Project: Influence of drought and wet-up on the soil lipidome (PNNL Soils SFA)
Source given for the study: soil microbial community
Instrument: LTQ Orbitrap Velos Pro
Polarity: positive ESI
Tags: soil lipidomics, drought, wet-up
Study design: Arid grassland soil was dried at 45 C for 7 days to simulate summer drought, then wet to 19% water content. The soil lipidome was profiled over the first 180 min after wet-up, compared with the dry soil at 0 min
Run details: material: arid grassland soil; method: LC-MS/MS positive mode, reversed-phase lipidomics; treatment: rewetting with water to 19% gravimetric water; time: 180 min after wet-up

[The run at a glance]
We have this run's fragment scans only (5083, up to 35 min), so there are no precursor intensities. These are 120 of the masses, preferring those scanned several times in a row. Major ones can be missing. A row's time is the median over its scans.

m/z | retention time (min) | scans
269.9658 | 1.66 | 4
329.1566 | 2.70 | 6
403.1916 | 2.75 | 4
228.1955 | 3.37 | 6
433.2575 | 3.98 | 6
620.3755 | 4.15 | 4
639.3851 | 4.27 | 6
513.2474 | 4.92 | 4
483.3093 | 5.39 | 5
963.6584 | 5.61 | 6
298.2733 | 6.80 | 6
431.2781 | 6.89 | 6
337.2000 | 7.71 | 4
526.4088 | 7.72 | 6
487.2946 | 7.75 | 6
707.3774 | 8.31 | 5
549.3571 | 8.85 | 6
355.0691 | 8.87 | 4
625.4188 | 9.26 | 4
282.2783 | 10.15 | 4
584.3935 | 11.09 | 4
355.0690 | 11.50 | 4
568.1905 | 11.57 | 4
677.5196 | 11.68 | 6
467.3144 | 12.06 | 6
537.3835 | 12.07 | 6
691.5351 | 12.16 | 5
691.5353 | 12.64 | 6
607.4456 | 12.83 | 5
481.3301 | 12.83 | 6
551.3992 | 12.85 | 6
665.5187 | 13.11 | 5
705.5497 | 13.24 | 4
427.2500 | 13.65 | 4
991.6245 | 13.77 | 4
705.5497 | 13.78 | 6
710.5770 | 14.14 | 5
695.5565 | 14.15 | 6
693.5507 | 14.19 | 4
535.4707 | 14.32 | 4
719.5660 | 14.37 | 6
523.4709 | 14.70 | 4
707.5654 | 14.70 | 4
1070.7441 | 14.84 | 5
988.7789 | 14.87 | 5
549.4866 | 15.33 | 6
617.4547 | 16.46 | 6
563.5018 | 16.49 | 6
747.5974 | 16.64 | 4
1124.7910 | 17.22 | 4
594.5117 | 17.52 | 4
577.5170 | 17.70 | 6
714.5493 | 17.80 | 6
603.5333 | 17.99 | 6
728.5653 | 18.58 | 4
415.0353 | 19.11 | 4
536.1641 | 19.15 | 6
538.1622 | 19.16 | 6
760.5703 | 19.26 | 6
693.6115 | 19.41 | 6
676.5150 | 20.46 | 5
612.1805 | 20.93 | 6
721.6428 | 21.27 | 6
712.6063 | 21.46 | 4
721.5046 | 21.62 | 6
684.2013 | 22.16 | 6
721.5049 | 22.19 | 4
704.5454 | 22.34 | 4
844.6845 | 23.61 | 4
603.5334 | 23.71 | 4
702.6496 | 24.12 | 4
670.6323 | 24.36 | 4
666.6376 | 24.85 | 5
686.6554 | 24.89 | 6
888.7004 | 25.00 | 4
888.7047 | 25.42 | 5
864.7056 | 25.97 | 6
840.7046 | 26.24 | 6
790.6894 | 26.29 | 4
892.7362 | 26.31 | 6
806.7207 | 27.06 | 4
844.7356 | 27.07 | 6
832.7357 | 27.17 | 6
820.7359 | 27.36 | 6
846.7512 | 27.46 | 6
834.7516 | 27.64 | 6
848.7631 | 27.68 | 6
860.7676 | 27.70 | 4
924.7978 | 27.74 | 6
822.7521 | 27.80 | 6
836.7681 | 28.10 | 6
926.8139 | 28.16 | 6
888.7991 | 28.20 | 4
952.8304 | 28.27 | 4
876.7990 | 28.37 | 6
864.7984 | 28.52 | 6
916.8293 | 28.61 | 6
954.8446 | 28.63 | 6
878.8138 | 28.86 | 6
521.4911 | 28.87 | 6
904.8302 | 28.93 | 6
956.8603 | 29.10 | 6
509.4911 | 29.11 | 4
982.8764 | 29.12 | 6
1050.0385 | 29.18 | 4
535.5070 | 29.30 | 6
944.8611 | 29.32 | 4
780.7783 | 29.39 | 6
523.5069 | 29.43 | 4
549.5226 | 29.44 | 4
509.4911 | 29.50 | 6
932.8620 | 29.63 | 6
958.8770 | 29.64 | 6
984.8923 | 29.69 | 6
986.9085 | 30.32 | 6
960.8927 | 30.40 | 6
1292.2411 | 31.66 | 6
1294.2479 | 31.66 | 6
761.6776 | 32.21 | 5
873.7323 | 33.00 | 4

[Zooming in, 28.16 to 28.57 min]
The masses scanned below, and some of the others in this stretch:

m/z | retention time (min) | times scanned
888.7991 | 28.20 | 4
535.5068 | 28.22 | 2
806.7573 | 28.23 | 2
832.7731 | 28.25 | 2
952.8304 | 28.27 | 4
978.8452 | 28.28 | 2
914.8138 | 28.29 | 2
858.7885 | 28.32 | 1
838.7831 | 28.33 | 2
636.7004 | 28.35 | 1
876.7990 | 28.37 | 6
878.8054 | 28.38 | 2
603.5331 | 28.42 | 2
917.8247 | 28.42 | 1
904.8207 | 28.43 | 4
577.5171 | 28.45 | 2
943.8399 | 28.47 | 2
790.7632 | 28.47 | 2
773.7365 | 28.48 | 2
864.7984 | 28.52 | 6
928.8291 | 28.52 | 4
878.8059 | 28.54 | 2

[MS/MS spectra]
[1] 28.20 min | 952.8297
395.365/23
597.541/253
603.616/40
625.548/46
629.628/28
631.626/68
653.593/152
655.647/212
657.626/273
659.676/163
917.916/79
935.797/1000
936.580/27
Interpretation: Ion formula probably C61H110NO6+.

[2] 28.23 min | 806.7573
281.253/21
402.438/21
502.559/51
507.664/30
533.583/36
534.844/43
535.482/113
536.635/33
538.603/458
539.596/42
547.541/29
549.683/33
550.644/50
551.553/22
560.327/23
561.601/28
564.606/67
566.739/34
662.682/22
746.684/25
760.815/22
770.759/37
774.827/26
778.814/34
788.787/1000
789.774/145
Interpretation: Ion formula probably C51H100NO5+. This scan alone may not settle the call.

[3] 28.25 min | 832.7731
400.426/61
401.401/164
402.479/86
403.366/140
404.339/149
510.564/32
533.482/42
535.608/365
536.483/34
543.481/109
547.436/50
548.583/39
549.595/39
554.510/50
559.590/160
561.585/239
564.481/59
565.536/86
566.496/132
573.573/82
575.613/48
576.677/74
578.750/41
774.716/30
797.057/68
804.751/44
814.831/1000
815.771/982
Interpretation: Ion formula probably C53H102NO5+. This scan alone may not settle the call.

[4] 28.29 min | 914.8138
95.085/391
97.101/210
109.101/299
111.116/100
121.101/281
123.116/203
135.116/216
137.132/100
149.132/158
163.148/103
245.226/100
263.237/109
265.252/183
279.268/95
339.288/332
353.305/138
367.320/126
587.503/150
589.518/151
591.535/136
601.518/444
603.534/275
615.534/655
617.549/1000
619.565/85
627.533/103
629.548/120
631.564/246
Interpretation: triacylglycerol; TG 55:4; C58H104O6; [M+NH4]+. Sum composition; the individual chains are not resolved.
Assigned peaks: 631.564 C41H75O4+; 629.548 C41H73O4+; 627.533 C41H71O4+; 619.565 C40H75O4+; 617.549 C40H73O4+; 615.534 C40H71O4+; 603.534 C39H71O4+; 601.518 C39H69O4+; 591.535 C38H71O4+; 589.518 C38H69O4+; 587.503 C38H67O4+; 367.320 C23H43O3+; 353.305 C22H41O3+; 339.288 C21H39O3+; 279.268 C19H35O+; 265.252 C18H33O+; 263.237 C18H31O+; 245.226 C18H29+; 163.148 C12H19+; 149.132 C11H17+; 137.132 C10H17+; 135.116 C10H15+; 123.116 C9H15+; 121.101 C9H13+; 111.116 C8H15+; 109.101 C8H13+; 97.101 C7H13+; 95.085 C7H11+

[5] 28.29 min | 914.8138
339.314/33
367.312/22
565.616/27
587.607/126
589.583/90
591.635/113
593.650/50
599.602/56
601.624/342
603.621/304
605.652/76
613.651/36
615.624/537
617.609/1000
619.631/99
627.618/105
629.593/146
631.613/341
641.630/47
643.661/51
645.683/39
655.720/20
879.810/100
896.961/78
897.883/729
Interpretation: Ion formula C58H108NO6+; adduct and structure open.

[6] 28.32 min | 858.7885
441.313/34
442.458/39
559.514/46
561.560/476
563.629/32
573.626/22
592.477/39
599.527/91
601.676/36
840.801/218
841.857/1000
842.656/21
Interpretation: Ion formula probably C55H104NO5+. This scan alone may not settle the call. Much of the strong signal is not assigned to this ion.

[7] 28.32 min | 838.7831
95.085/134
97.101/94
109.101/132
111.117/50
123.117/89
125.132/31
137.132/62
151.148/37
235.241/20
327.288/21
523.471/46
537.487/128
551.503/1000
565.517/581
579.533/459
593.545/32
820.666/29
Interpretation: [M+NH4]+ of TG 49:0, C52H100O6 (rule-based lipid annotation).
Assigned peaks: 579.533 C37H71O4+; 565.517 C36H69O4+; 551.503 C35H67O4+; 537.487 C34H65O4+; 523.471 C33H63O4+; 137.132 C10H17+; 123.117 C9H15+; 111.117 C8H15+; 109.101 C8H13+; 97.101 C7H13+; 95.085 C7H11+

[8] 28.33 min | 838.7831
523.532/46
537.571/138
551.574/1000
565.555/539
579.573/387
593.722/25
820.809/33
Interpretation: Ion formula probably C52H104NO6+.
Assigned peaks: 579.573 C38H75O3+; 565.555 C37H73O3+; 551.574 C37H75O2+

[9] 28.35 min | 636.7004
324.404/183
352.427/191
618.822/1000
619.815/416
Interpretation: Reads as inorganic or metal-containing ion. This scan alone may not settle the call.

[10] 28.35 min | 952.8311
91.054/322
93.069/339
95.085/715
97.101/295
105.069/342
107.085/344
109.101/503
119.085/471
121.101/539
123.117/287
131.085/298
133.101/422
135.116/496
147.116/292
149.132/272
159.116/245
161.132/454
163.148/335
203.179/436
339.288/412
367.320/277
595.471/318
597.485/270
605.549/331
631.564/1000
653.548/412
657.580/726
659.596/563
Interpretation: triacylglycerol; TG 58:6; C61H106O6; [M+NH4]+.
Assigned peaks: 659.596 C43H79O4+; 657.580 C43H77O4+; 653.548 C43H73O4+; 631.564 C41H75O4+; 605.549 C39H73O4+; 597.485 C39H65O4+; 595.471 C39H63O4+; 367.320 C23H43O3+; 339.288 C21H39O3+; 203.179 C15H23+; 163.148 C12H19+; 161.132 C12H17+; 159.116 C12H15+; 149.132 C11H17+; 147.116 C11H15+; 135.116 C10H15+; 133.101 C10H13+; 131.085 C10H11+; 123.117 C9H15+; 121.101 C9H13+; 119.085 C9H11+; 109.101 C8H13+; 107.085 C8H11+; 105.069 C8H9+; 97.101 C7H13+; 95.085 C7H11+; 93.069 C7H9+; 91.054 C7H7+

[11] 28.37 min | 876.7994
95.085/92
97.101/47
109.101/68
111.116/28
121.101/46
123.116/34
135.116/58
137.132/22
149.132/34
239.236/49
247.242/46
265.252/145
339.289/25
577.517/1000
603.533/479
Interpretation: [M+NH4]+ of TG 52:2, C55H102O6 (rule-based lipid annotation).
Assigned peaks: 603.533 C39H71O4+; 577.517 C37H69O4+; 265.252 C18H33O+; 247.242 C18H31+; 239.236 C16H31O+; 135.116 C10H15+; 121.101 C9H13+; 109.101 C8H13+; 97.101 C7H13+; 95.085 C7H11+

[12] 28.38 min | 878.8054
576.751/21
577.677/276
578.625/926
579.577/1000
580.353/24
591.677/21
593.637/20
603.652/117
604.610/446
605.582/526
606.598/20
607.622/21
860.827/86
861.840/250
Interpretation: Ion formula C55H106NO6+; adduct and structure open. The selected precursor is its M+2 isotope peak.

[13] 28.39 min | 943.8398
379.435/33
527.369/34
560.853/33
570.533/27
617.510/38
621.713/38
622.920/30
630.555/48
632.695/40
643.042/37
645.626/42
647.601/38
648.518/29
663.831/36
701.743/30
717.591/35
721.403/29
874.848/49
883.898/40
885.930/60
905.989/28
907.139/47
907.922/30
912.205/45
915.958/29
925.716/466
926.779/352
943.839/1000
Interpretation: Ion formula probably C59H111N2O6+. Another ion of the same compound would help confirm this.

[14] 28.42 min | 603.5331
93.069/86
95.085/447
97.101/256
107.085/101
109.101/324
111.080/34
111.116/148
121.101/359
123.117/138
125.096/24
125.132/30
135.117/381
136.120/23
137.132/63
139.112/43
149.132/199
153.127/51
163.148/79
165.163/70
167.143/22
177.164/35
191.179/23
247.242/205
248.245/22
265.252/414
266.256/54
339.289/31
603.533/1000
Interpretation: Ion formula C39H71O4+; adduct and structure open.
Assigned peaks: 603.533 precursor; 339.289 C21H39O3+; 265.252 C18H33O+; 247.242 C18H31+; 191.179 C14H23+; 177.164 C13H21+; 167.143 C11H19O+; 165.163 C12H21+; 163.148 C12H19+; 153.127 C10H17O+; 149.132 C11H17+; 139.112 C9H15O+; 137.132 C10H17+; 135.117 C10H15+; 125.132 C9H17+; 125.096 C8H13O+; 123.117 C9H15+; 121.101 C9H13+; 111.116 C8H15+; 111.080 C7H11O+; 109.101 C8H13+; 107.085 C8H11+; 97.101 C7H13+; 95.085 C7H11+; 93.069 C7H9+

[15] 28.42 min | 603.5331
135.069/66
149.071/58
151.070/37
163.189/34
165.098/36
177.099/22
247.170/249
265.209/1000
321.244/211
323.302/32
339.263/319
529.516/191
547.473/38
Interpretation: Ion formula C39H71O4+; adduct and structure open. This scan alone may not settle the call.

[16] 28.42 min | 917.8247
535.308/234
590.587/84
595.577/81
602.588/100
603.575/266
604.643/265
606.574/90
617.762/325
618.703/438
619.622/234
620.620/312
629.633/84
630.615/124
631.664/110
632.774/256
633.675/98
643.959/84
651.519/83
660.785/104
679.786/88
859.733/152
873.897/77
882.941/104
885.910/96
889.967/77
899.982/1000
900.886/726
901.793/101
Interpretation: Ion formula probably C57H109N2O6+. Another ion of the same compound would help confirm this.

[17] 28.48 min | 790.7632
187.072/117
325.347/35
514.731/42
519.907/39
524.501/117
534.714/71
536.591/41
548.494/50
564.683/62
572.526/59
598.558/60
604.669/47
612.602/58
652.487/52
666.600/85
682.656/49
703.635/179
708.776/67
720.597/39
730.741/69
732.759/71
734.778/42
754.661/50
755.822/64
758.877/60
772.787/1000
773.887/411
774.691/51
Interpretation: Ion formula probably C51H100NO4+. This scan alone may not settle the call.

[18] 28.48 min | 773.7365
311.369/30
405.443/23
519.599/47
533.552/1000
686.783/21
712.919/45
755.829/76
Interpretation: Ion formula probably C51H97O4+. Another ion of the same compound would help confirm this.

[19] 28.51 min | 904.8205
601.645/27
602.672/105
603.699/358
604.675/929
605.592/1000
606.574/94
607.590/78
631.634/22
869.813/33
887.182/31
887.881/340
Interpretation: Ion formula probably C57H108NO6+. The selected precursor is its M+2 isotope peak.

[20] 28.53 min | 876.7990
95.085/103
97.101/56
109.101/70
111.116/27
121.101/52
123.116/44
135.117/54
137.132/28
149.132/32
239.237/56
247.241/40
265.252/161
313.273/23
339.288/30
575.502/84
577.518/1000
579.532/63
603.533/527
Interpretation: triacylglycerol; TG 52:2; C55H102O6; [M+NH4]+. Sum composition; the individual chains are not resolved.
Assigned peaks: 603.533 C39H71O4+; 579.532 C37H71O4+; 577.518 C37H69O4+; 575.502 C37H67O4+; 265.252 C18H33O+; 247.241 C18H31+; 239.237 C16H31O+; 135.117 C10H15+; 123.116 C9H15+; 121.101 C9H13+; 109.101 C8H13+; 97.101 C7H13+; 95.085 C7H11+

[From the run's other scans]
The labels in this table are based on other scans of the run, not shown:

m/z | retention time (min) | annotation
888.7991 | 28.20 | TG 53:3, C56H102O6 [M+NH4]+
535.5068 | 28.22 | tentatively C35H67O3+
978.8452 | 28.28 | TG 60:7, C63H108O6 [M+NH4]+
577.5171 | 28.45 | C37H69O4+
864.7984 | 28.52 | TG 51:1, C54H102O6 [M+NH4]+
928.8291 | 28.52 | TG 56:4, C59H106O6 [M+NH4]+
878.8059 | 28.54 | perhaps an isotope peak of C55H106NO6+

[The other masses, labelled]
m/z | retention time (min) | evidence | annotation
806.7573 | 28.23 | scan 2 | tentatively C51H100NO5+
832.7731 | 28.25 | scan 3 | tentatively C53H102NO5+
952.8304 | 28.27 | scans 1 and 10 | TG 58:6, C61H106O6 [M+NH4]+
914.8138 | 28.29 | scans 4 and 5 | TG 55:4, C58H104O6 [M+NH4]+
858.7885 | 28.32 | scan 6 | tentatively C55H104NO5+ (the spectrum may be mixed)
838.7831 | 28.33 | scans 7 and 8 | TG 49:0, C52H100O6 [M+NH4]+
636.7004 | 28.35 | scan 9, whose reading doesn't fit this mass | unlabelled
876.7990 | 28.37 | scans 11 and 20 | TG 52:2, C55H102O6 [M+NH4]+
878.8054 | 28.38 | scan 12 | perhaps an isotope peak of C55H106NO6+
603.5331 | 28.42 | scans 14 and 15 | C39H71O4+
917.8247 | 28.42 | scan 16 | tentatively C57H109N2O6+
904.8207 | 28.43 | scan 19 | perhaps an isotope peak of C57H108NO6+
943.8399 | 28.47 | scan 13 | tentatively C59H111N2O6+
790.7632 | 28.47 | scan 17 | tentatively C51H100NO4+
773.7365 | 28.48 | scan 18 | tentatively C51H97O4+